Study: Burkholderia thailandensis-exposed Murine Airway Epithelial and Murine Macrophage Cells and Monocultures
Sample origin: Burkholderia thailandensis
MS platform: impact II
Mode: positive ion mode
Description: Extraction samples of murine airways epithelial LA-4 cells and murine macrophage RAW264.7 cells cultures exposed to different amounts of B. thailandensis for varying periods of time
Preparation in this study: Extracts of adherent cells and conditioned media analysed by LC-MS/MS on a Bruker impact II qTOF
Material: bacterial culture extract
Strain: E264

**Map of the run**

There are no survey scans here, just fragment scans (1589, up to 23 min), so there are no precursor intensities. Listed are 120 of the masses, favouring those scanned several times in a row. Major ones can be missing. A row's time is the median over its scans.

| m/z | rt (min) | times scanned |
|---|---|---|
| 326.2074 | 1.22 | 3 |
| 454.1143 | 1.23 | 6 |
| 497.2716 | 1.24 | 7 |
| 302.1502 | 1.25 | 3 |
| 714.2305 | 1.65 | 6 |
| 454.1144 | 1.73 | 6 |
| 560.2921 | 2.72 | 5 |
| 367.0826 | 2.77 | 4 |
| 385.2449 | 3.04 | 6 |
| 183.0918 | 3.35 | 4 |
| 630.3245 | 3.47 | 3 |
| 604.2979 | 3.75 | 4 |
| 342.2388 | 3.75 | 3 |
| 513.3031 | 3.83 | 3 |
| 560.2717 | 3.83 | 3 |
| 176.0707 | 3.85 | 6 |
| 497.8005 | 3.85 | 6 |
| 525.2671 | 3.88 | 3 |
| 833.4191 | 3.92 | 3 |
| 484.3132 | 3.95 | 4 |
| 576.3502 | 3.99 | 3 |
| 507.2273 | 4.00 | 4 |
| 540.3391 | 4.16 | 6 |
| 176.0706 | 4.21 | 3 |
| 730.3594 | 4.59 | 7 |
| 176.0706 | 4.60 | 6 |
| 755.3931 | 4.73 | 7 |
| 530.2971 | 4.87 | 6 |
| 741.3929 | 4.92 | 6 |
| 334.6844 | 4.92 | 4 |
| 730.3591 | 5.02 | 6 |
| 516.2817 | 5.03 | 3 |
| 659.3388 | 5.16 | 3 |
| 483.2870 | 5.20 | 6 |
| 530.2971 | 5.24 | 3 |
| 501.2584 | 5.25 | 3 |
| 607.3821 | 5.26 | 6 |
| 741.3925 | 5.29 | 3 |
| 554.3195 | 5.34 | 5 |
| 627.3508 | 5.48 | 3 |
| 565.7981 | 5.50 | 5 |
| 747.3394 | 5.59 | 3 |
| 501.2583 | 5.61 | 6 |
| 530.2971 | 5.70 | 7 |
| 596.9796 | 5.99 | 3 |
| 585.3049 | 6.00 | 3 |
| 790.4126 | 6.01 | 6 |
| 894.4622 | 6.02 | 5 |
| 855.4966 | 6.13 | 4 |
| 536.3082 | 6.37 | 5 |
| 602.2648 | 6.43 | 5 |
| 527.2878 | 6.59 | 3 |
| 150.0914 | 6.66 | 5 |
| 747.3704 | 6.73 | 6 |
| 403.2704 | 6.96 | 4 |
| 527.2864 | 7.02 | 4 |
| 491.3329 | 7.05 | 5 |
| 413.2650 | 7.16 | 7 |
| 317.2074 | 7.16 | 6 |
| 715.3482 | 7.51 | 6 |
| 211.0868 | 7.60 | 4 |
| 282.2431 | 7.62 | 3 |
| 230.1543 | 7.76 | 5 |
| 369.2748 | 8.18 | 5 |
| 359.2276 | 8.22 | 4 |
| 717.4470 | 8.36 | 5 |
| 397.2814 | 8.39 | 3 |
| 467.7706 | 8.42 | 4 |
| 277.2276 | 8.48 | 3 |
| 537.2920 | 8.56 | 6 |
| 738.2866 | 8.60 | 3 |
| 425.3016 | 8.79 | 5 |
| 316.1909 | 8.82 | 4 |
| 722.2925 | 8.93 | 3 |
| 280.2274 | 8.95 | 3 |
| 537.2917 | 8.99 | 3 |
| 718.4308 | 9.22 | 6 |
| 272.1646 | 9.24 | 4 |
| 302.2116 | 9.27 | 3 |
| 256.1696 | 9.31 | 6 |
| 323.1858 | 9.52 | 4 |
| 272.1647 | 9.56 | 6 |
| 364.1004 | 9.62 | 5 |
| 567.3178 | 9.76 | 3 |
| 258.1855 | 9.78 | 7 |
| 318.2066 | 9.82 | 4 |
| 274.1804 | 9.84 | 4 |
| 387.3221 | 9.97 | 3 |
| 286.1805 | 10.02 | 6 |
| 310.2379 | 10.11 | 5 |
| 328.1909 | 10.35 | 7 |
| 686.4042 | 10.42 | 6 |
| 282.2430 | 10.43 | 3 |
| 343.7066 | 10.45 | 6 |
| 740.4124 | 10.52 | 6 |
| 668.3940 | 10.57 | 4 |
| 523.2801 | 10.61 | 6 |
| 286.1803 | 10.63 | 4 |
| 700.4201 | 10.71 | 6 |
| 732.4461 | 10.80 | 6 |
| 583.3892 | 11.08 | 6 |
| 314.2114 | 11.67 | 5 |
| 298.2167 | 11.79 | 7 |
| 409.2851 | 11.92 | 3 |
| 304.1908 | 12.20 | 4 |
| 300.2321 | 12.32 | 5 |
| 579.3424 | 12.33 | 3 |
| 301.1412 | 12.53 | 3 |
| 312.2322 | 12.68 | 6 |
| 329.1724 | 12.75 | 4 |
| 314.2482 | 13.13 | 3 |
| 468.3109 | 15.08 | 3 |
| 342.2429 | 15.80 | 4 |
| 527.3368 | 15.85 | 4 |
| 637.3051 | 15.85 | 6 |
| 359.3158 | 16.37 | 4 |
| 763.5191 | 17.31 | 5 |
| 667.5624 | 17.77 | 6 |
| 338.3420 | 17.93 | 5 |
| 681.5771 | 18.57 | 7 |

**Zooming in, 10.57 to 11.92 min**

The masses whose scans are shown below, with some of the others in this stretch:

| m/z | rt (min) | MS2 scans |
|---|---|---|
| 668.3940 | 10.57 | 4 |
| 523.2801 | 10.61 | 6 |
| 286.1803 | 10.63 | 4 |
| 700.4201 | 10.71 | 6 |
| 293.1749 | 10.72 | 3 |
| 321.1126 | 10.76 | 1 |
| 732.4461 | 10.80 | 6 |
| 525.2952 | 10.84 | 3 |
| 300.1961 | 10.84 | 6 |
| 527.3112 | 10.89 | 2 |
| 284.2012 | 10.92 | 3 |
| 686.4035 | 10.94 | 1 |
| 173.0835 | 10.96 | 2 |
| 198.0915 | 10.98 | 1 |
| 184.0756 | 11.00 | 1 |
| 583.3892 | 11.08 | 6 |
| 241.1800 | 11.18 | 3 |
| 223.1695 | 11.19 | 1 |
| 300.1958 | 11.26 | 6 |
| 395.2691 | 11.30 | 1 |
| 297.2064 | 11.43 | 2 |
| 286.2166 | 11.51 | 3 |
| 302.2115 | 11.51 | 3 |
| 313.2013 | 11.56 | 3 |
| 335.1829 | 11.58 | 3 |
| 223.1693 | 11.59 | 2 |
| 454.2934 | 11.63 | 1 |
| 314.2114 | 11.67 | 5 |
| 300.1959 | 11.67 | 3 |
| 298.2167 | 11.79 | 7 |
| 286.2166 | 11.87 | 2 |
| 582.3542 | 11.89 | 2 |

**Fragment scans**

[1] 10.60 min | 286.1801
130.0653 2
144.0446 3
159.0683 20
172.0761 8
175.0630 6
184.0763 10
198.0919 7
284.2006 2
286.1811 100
Best formula C18H23NO2 as [M+H]+; not identified further.
Annotated peaks: 130.0653 C9H8N+; 144.0446 C9H6NO+; 159.0683 C10H9NO+•; 172.0761 C11H10NO+; 175.0630 C10H9NO2+•; 184.0763 C12H10NO+; 198.0919 C13H12NO+; 286.1811 precursor

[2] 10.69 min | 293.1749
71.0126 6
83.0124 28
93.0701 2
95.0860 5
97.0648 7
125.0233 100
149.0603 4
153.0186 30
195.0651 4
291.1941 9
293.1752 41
Ion formula C17H25O4+; adduct and structure open. Confidence 0.99.
Annotated peaks: 71.0126 C3H3O2+; 83.0124 C4H3O2+; 95.0860 C7H11+; 97.0648 C6H9O+; 125.0233 C6H5O3+; 153.0186 C7H5O4+; 293.1752 precursor

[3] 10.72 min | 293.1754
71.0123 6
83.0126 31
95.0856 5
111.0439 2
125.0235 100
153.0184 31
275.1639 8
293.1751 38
Ion formula C17H25O4+; adduct and structure open. Confidence 0.99.
Annotated peaks: 71.0123 C3H3O2+; 83.0126 C4H3O2+; 95.0856 C7H11+; 125.0235 C6H5O3+; 153.0184 C7H5O4+; 275.1639 C17H23O3+; 293.1751 precursor

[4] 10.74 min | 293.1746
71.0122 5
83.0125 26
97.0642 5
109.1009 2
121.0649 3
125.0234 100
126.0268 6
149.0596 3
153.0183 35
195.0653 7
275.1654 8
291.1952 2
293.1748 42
Ion formula C17H25O4+; adduct and structure open. Confidence 0.99.
Annotated peaks: 71.0122 C3H3O2+; 83.0125 C4H3O2+; 97.0642 C6H9O+; 125.0234 C6H5O3+; 153.0183 C7H5O4+; 195.0653 C10H11O4+; 293.1748 precursor

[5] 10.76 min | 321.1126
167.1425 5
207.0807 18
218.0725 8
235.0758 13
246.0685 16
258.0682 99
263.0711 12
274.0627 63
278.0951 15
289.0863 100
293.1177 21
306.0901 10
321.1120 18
Likely formula C20H16O4 ([M+H]+, ion C20H17O4+). Confidence 0.94.
Candidates for C20H16O4 [M+H]+, with the chance of each: Betulinan A, COC1=C(c2ccccc2)C(=O)C(OC)=C(c2ccccc2)C1=O: 13%; COC12OC1(OC)C1OC1c1c2c2ccccc2c2ccccc12: 4%; other: 83%
Annotated peaks: 207.0807 C15H11O+; 235.0758 C16H11O2+; 258.0682 C18H10O2+•; 263.0711 C17H11O3+; 274.0627 C18H10O3+•; 289.0863 C19H13O3+; 293.1177 C19H17O3+; 321.1120 precursor

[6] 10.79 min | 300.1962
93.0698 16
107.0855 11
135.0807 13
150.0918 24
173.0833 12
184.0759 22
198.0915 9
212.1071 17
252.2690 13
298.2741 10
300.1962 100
Best formula C19H25NO2 as [M+H]+; not identified further.
Annotated peaks: 93.0698 C7H9+; 107.0855 C8H11+; 135.0807 C9H11O+; 150.0918 C9H12NO+; 173.0833 C11H11NO+•; 184.0759 C12H10NO+; 198.0915 C13H12NO+; 212.1071 C14H14NO+; 300.1962 precursor

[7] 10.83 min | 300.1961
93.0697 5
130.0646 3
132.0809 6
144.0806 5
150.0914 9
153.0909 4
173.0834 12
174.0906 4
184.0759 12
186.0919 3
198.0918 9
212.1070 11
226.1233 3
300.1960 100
Formula C19H25NO2 ([M+H]+), rings plus double bonds: 8. No structure assigned.
Annotated peaks: 93.0697 C7H9+; 130.0646 C9H8N+; 132.0809 C9H10N+; 144.0806 C10H10N+; 150.0914 C9H12NO+; 153.0909 C9H13O2+; 173.0834 C11H11NO+•; 174.0906 C11H12NO+; 184.0759 C12H10NO+; 186.0919 C12H12NO+; 198.0918 C13H12NO+; 212.1070 C14H14NO+; 226.1233 C15H16NO+; 300.1960 precursor

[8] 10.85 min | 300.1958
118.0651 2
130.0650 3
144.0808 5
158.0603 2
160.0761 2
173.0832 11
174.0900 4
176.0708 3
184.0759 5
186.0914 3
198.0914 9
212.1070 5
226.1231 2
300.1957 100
Level 3: C19H25NO2 | [M+H]+ | c1ccc2c(O)c(C)c(CC=CCCCCCC)[n+]([O-])c2c1 or isomer.
Annotated peaks: 118.0651 C8H8N+; 130.0650 C9H8N+; 144.0808 C10H10N+; 158.0603 C10H8NO+; 160.0761 C10H10NO+; 173.0832 C11H11NO+•; 176.0708 C10H10NO2+; 184.0759 C12H10NO+; 186.0914 C12H12NO+; 198.0914 C13H12NO+; 212.1070 C14H14NO+; 226.1231 C15H16NO+; 300.1957 precursor

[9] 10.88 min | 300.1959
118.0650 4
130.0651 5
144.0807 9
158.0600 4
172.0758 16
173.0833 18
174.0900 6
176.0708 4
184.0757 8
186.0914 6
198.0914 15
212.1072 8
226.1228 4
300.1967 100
Level 2: C19H25NO2 | [M+H]+ | CCCCCCC=CCc1c(C)c(O)c2ccccc2[n+]1[O-].
Annotated peaks: 118.0650 C8H8N+; 130.0651 C9H8N+; 144.0807 C10H10N+; 158.0600 C10H8NO+; 172.0758 C11H10NO+; 173.0833 C11H11NO+•; 176.0708 C10H10NO2+ (piece *c1c(C)c(O)c2ccccc2[n+]1[O-]); 184.0757 C12H10NO+; 186.0914 C12H12NO+; 198.0914 C13H12NO+; 212.1072 C14H14NO+; 226.1228 C15H16NO+; 300.1967 precursor

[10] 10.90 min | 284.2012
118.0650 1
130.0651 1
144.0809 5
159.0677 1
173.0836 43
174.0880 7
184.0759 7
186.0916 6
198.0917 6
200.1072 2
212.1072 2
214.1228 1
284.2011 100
Ion formula C19H26NO+; adduct and structure open. Confidence 1.00.
Annotated peaks: 144.0809 C10H10N+; 173.0836 C11H11NO+•; 184.0759 C12H10NO+; 186.0916 C12H12NO+; 198.0917 C13H12NO+; 200.1072 C13H14NO+; 212.1072 C14H14NO+; 284.2011 precursor

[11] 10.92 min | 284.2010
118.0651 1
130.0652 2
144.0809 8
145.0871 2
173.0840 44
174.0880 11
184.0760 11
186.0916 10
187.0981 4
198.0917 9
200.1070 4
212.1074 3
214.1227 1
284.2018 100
Ion formula C19H26NO+; adduct and structure open. Confidence 1.00.
Annotated peaks: 144.0809 C10H10N+; 173.0840 C11H11NO+•; 184.0760 C12H10NO+; 186.0916 C12H12NO+; 198.0917 C13H12NO+; 200.1070 C13H14NO+; 212.1074 C14H14NO+; 284.2018 precursor

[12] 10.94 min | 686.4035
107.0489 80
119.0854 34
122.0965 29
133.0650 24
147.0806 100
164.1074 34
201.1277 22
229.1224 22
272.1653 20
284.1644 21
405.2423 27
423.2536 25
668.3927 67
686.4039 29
Precursor loses H2O to 668.3927. Low-mass fragments fit 164.1074 C10H14NO+, 122.0965 C8H12N+, 119.0854 C9H11+, 107.0489 C7H7O+. Formula candidates: C42H56NO7+ 0.26; C40H57NNaO7+ 0.10. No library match.

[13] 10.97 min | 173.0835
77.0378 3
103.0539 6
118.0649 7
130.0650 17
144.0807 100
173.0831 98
Low-mass fragments fit 144.0807 C10H10N+, 130.0650 C9H8N+, 118.0649 C8H8N+, 103.0539 C8H7+. Possible markers: 130.0650 (indole methylene). No formula scored well. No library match.

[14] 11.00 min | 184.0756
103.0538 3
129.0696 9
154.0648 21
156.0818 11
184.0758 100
Likely formula C12H9NO ([M+H]+, ion C12H10NO+). Confidence 0.98.
Annotated peaks: 103.0538 C8H7+; 129.0696 C10H9+; 154.0648 C11H8N+; 184.0758 precursor

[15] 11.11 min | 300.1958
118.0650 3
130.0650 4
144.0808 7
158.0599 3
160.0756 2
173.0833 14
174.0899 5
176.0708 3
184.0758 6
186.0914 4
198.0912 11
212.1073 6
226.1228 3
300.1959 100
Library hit: CCCCCCC=CCc1c(C)c(O)c2ccccc2[n+]1[O-]; C19H25NO2; [M+H]+.
Annotated peaks: 118.0650 C8H8N+; 130.0650 C9H8N+; 144.0808 C10H10N+; 158.0599 C10H8NO+; 160.0756 C10H10NO+; 173.0833 C11H11NO+•; 176.0708 C10H10NO2+ (piece *c1c(C)c(O)c2ccccc2[n+]1[O-]); 184.0758 C12H10NO+; 186.0914 C12H12NO+; 198.0912 C13H12NO+; 212.1073 C14H14NO+; 226.1228 C15H16NO+; 300.1959 precursor

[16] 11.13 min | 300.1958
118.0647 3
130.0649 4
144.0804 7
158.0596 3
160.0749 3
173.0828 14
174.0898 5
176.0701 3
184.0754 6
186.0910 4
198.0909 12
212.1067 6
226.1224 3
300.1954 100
[M+H]+ of C19H25NO2; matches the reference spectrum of CCCCCCC=CCc1c(C)c(O)c2ccccc2[n+]1[O-]. Isomers are not excluded.
Annotated peaks: 118.0647 C8H8N+; 130.0649 C9H8N+; 144.0804 C10H10N+; 158.0596 C10H8NO+; 160.0749 C10H10NO+; 173.0828 C11H11NO+•; 176.0701 C10H10NO2+ (piece *c1c(C)c(O)c2ccccc2[n+]1[O-]); 184.0754 C12H10NO+; 186.0910 C12H12NO+; 198.0909 C13H12NO+; 212.1067 C14H14NO+; 226.1224 C15H16NO+; 300.1954 precursor

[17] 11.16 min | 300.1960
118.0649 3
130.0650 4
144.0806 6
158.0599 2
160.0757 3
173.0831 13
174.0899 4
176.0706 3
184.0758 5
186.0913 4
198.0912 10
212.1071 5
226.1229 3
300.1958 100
Level 2: C19H25NO2 | [M+H]+ | Cc1c(O)c2ccccc2[n+]([O-])c1CC=CCCCCCC.
Annotated peaks: 118.0649 C8H8N+; 130.0650 C9H8N+; 144.0806 C10H10N+; 158.0599 C10H8NO+; 160.0757 C10H10NO+; 173.0831 C11H11NO+•; 176.0706 C10H10NO2+ (piece *c1c(C)c(O)c2ccccc2[n+]1[O-]); 184.0758 C12H10NO+; 186.0913 C12H12NO+; 198.0912 C13H12NO+; 212.1071 C14H14NO+; 226.1229 C15H16NO+; 300.1958 precursor

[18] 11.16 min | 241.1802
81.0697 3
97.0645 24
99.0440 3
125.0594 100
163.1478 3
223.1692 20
Ion formula C14H25O3+; adduct and structure open. Confidence 1.00.
Annotated peaks: 97.0645 C6H9O+; 125.0594 C7H9O2+; 223.1692 C14H23O2+

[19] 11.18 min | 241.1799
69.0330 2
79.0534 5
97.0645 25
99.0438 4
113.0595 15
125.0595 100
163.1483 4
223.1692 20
Ion formula C14H25O3+; adduct and structure open. Confidence 1.00.
Annotated peaks: 79.0534 C6H7+; 97.0645 C6H9O+; 113.0595 C6H9O2+; 125.0595 C7H9O2+; 223.1692 C14H23O2+

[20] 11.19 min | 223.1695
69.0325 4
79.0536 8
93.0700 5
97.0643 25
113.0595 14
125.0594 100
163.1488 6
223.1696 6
Ion formula C14H23O2+; adduct and structure open. Confidence 1.00.
Annotated peaks: 79.0536 C6H7+; 93.0700 C7H9+; 97.0643 C6H9O+; 113.0595 C6H9O2+; 125.0594 C7H9O2+; 163.1488 C12H19+; 223.1696 precursor

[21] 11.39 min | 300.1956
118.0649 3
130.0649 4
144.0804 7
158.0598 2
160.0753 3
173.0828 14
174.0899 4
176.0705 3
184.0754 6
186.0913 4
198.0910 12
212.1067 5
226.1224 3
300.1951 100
[M+H]+ of C19H25NO2; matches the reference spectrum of CCCCCCC=CCc1c(C)c(O)c2ccccc2[n+]1[O-]. Regioisomers cannot be ruled out by MS2.
Annotated peaks: 118.0649 C8H8N+; 130.0649 C9H8N+; 144.0804 C10H10N+; 158.0598 C10H8NO+; 160.0753 C10H10NO+; 173.0828 C11H11NO+•; 176.0705 C10H10NO2+ (piece *c1c(C)c(O)c2ccccc2[n+]1[O-]); 184.0754 C12H10NO+; 186.0913 C12H12NO+; 198.0910 C13H12NO+; 212.1067 C14H14NO+; 226.1224 C15H16NO+; 300.1951 precursor

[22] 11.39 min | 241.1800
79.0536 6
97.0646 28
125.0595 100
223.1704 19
Likely formula C14H24O3 ([M+H]+, ion C14H25O3+). Confidence 0.97.
Candidates for C14H24O3 [M+H]+, with the chance of each: 5-hydroxy-3,4-dimethyl-5-octylfuran-2-one, CCCCCCCCC1(O)OC(=O)C(C)=C1C: 11%; 4-hydroxy-2-methyl-5-octyl-2,3-dihydropyran-6-one, CCCCCCCCC1=C(O)CC(C)OC1=O: 5%; other: 84%
Annotated peaks: 79.0536 C6H7+; 97.0646 C6H9O+; 125.0595 C7H9O2+

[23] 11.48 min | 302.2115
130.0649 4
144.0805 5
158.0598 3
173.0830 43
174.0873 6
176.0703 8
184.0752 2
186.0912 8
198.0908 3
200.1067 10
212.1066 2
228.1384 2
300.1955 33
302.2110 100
C19H27NO2, [M+H]+, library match (level 2). SMILES CCCCCCCCCc1c(C)c(O)c2ccccc2[n+]1[O-].
Annotated peaks: 130.0649 C9H8N+; 144.0805 C10H10N+; 158.0598 C10H8NO+; 173.0830 C11H11NO+•; 176.0703 C10H10NO2+ (piece *c1c(C)c(O)c2ccccc2[n+]1[O-]); 186.0912 C12H12NO+; 200.1067 C13H14NO+; 228.1384 C15H18NO+; 302.2110 precursor

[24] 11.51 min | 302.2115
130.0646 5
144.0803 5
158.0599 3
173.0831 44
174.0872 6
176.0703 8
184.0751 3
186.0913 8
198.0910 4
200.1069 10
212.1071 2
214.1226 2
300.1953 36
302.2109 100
[M+H]+ of C19H27NO2; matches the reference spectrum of C(CCCC)CCCCc1c(C)c(O)c2ccccc2[n+]1[O-]. Isomers are not excluded.
Annotated peaks: 130.0646 C9H8N+; 144.0803 C10H10N+; 158.0599 C10H8NO+; 173.0831 C11H11NO+•; 176.0703 C10H10NO2+ (piece *c1c(C)c(O)c2ccccc2[n+]1[O-]); 186.0913 C12H12NO+; 200.1069 C13H14NO+; 214.1226 C14H16NO+; 302.2109 precursor

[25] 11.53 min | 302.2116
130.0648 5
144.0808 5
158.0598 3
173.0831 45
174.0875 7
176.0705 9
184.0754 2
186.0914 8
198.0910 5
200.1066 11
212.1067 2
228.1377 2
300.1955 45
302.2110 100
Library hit: CCCCCCCCCc1c(C)c(O)c2ccccc2[n+]1[O-]; C19H27NO2; [M+H]+. A positional isomer or stereoisomer could give the same spectrum.
Annotated peaks: 130.0648 C9H8N+; 144.0808 C10H10N+; 158.0598 C10H8NO+; 173.0831 C11H11NO+•; 176.0705 C10H10NO2+ (piece *c1c(C)c(O)c2ccccc2[n+]1[O-]); 186.0914 C12H12NO+; 200.1066 C13H14NO+; 228.1377 C15H18NO+; 302.2110 precursor

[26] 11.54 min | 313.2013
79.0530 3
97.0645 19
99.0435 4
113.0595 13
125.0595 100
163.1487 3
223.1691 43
Best ion formula, uncertain: C17H29O5+. Confidence 0.87.
Annotated peaks: 97.0645 C6H9O+; 113.0595 C6H9O2+; 125.0595 C7H9O2+; 223.1691 C14H23O2+

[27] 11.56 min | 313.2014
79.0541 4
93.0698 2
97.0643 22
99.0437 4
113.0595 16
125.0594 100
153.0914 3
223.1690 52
Best ion formula, uncertain: C17H29O5+. Confidence 0.87.
Annotated peaks: 97.0643 C6H9O+; 113.0595 C6H9O2+; 125.0594 C7H9O2+; 223.1690 C14H23O2+

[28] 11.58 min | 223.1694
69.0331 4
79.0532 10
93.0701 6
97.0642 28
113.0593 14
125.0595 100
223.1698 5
Ion formula C14H23O2+; adduct and structure open. Confidence 1.00.
Annotated peaks: 93.0701 C7H9+; 97.0642 C6H9O+; 113.0593 C6H9O2+; 125.0595 C7H9O2+; 223.1698 precursor

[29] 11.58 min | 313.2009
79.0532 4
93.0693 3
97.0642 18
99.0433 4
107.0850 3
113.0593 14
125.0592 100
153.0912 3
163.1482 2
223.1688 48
Best ion formula, uncertain: C17H29O5+. Confidence 0.87.
Annotated peaks: 97.0642 C6H9O+; 113.0593 C6H9O2+; 125.0592 C7H9O2+; 223.1688 C14H23O2+

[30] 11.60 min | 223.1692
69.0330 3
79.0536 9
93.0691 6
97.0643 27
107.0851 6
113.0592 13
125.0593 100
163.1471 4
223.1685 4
Ion formula C14H23O2+; adduct and structure open. Confidence 1.00.
Annotated peaks: 79.0536 C6H7+; 93.0691 C7H9+; 97.0643 C6H9O+; 107.0851 C8H11+; 113.0592 C6H9O2+; 125.0593 C7H9O2+; 223.1685 precursor

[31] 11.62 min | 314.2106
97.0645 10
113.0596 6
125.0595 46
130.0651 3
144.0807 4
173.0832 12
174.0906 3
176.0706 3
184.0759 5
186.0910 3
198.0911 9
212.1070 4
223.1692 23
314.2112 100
Likely formula C20H27NO2 ([M+H]+, ion C20H28NO2+). Confidence 0.96. Class: Quinolines and derivatives.
Candidates for C20H27NO2 [M+H]+, with the chance of each: 2-((Z)-undec-4'-enyl)-4-hydroxyquinoline N-oxide, CCCCCCC=CCCCc1cc(O)c2ccccc2[n+]1[O-]: 9%; 1-methoxy-3-methyl-2-[(E)-non-2-enyl]quinolin-4-one, CCCCCCC=CCc1c(C)c(=O)c2ccccc2n1OC: 7%; CCCCCCCC=CCc1c(C)c(O)c2ccccc2[n+]1[O-] (in silico): 5%; other: 79%
Annotated peaks: 97.0645 C6H9O+; 113.0596 C6H9O2+; 125.0595 C7H9O2+; 130.0651 C9H8N+; 144.0807 C10H10N+; 173.0832 C11H11NO+•; 174.0906 C11H12NO+; 176.0706 C10H10NO2+; 184.0759 C12H10NO+; 186.0910 C12H12NO+; 198.0911 C13H12NO+; 212.1070 C14H14NO+; 223.1692 C14H23O2+; 314.2112 precursor

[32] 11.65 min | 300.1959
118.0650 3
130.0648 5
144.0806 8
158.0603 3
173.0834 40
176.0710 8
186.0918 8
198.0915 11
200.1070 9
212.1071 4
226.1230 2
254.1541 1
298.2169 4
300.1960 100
Level 3: related to the [M+H]+ ion of HMHQ-N-oxide:db, CCCCC=CCc1c(C)c(O)c2ccccc2[n+]1[O-], with +C2H4 (+28.0313 Da). Ion C19H26NO2+, neutral C19H25NO2. The formula is firmer than the structure.
Annotated peaks: 118.0650 C8H8N+; 130.0648 C9H8N+; 144.0806 C10H10N+; 158.0603 C10H8NO+; 173.0834 C11H11NO+•; 176.0710 C10H10NO2+; 186.0918 C12H12NO+; 198.0915 C13H12NO+; 200.1070 C13H14NO+; 212.1071 C14H14NO+; 226.1230 C15H16NO+; 254.1541 C17H20NO+; 300.1960 precursor

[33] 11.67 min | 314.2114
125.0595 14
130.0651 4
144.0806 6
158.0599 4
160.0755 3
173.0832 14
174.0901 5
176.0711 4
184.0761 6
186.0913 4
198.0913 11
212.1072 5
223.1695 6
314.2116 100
Formula C20H27NO2 ([M+H]+), rings plus double bonds: 8. No structure assigned.
Annotated peaks: 125.0595 C7H9O2+; 130.0651 C9H8N+; 144.0806 C10H10N+; 158.0599 C10H8NO+; 160.0755 C10H10NO+; 173.0832 C11H11NO+•; 176.0711 C10H10NO2+; 184.0761 C12H10NO+; 186.0913 C12H12NO+; 198.0913 C13H12NO+; 212.1072 C14H14NO+; 223.1695 C14H23O2+; 314.2116 precursor

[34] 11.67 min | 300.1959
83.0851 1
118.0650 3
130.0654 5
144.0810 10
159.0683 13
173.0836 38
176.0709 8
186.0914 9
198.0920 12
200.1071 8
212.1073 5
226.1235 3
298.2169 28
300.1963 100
Likely formula C19H25NO2 ([M+H]+, ion C19H26NO2+). Confidence 0.96.
Candidates for C19H25NO2 [M+H]+, with the chance of each: 1-hydroxy-3-methyl-2-[(E)-non-2-enyl]quinolin-4-one, CCCCCCC=CCc1c(C)c(=O)c2ccccc2n1O: 48%; other: 52%
Annotated peaks: 118.0650 C8H8N+; 130.0654 C9H8N+; 144.0810 C10H10N+; 159.0683 C10H9NO+•; 173.0836 C11H11NO+•; 176.0709 C10H10NO2+; 186.0914 C12H12NO+; 198.0920 C13H12NO+; 200.1071 C13H14NO+; 212.1073 C14H14NO+; 226.1235 C15H16NO+; 300.1963 precursor

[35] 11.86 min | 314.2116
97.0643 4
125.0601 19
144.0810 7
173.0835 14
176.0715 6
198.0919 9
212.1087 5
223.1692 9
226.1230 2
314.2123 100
Likely formula C20H27NO2 ([M+H]+, ion C20H28NO2+). Confidence 0.83.
Candidates for C20H27NO2 [M+H]+, with the chance of each: 1-methoxy-3-methyl-2-[(E)-non-2-enyl]quinolin-4-one, CCCCCCC=CCc1c(C)c(=O)c2ccccc2n1OC: 13%; CCCCCCCC=CCc1c(C)c(O)c2ccccc2[n+]1[O-] (in silico): 5%; CCCCCCCCCC=Cc1cc(=O)c2ccccc2n1O (in silico): 3%; other: 79%
Annotated peaks: 97.0643 C6H9O+; 125.0601 C7H9O2+; 144.0810 C10H10N+; 173.0835 C11H11NO+•; 176.0715 C10H10NO2+; 198.0919 C13H12NO+; 223.1692 C14H23O2+; 226.1230 C15H16NO+; 314.2123 precursor

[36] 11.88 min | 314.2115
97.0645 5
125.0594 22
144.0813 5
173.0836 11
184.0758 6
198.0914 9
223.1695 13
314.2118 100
Likely formula C20H27NO2 ([M+H]+, ion C20H28NO2+). Confidence 0.92. Class: Quinolines and derivatives.
Candidates for C20H27NO2 [M+H]+, with the chance of each: 2-((Z)-undec-4'-enyl)-4-hydroxyquinoline N-oxide, CCCCCCC=CCCCc1cc(O)c2ccccc2[n+]1[O-]: 9%; 1-methoxy-3-methyl-2-[(E)-non-2-enyl]quinolin-4-one, CCCCCCC=CCc1c(C)c(=O)c2ccccc2n1OC: 7%; CCCCCCCC=CCc1c(C)c(O)c2ccccc2[n+]1[O-] (in silico): 5%; other: 79%
Annotated peaks: 97.0645 C6H9O+; 125.0594 C7H9O2+; 144.0813 C10H10N+; 173.0836 C11H11NO+•; 184.0758 C12H10NO+; 198.0914 C13H12NO+; 223.1695 C14H23O2+; 314.2118 precursor

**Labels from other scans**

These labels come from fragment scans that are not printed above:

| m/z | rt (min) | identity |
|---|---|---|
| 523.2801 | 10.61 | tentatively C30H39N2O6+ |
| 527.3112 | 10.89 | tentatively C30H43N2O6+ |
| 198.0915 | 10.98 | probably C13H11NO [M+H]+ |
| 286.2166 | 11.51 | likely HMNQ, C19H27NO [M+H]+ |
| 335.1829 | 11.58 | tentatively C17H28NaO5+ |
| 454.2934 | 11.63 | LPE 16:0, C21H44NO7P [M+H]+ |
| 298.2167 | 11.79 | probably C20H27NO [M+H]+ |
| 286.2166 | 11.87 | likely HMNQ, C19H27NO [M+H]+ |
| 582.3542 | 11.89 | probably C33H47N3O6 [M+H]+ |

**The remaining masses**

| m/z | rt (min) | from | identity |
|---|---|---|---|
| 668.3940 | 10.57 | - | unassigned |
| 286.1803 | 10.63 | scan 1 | probably C18H23NO2 [M+H]+ |
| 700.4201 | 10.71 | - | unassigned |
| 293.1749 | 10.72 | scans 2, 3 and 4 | C17H25O4+ |
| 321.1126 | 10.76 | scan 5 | probably C20H16O4 [M+H]+ |
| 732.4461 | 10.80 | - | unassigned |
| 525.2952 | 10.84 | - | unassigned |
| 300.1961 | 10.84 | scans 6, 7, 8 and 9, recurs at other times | putatively CCCCCCC=CCc1c(C)c(O)c2ccccc2[n+]1[O-], C19H25NO2 [M+H]+ (perhaps background, or a peak's tail) |
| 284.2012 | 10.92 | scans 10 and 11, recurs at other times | C19H26NO+ (perhaps background, or a peak's tail) |
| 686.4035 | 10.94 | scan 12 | unassigned |
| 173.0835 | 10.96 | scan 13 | unassigned |
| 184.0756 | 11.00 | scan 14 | probably C12H9NO [M+H]+ |
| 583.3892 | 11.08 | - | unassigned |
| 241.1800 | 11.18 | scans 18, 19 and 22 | probably C14H24O3 [M+H]+ |
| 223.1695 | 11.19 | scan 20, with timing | probably [M+H-H2O]+ of the molecule that gives 241.1800 (C14H24O3) |
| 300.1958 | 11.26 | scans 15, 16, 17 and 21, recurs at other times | putatively CCCCCCC=CCc1c(C)c(O)c2ccccc2[n+]1[O-], C19H25NO2 [M+H]+ (perhaps background, or a peak's tail) |
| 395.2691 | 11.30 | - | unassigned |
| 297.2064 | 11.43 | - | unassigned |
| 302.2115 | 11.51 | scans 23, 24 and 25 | putatively CCCCCCCCCc1c(C)c(O)c2ccccc2[n+]1[O-], C19H27NO2 [M+H]+ |
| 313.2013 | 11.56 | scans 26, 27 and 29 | tentatively C17H29O5+ |
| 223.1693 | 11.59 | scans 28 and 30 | C14H23O2+ |
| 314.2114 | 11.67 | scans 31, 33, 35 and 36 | probably C20H27NO2 [M+H]+ |
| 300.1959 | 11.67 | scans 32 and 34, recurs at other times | probably C19H25NO2 [M+H]+ (perhaps background, or a peak's tail) |

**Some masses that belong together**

- At 11.18 min, 2 masses probably come from one molecule, C14H24O3: 241.1800 [M+H]+ and 223.1695 [M+H-H2O]+.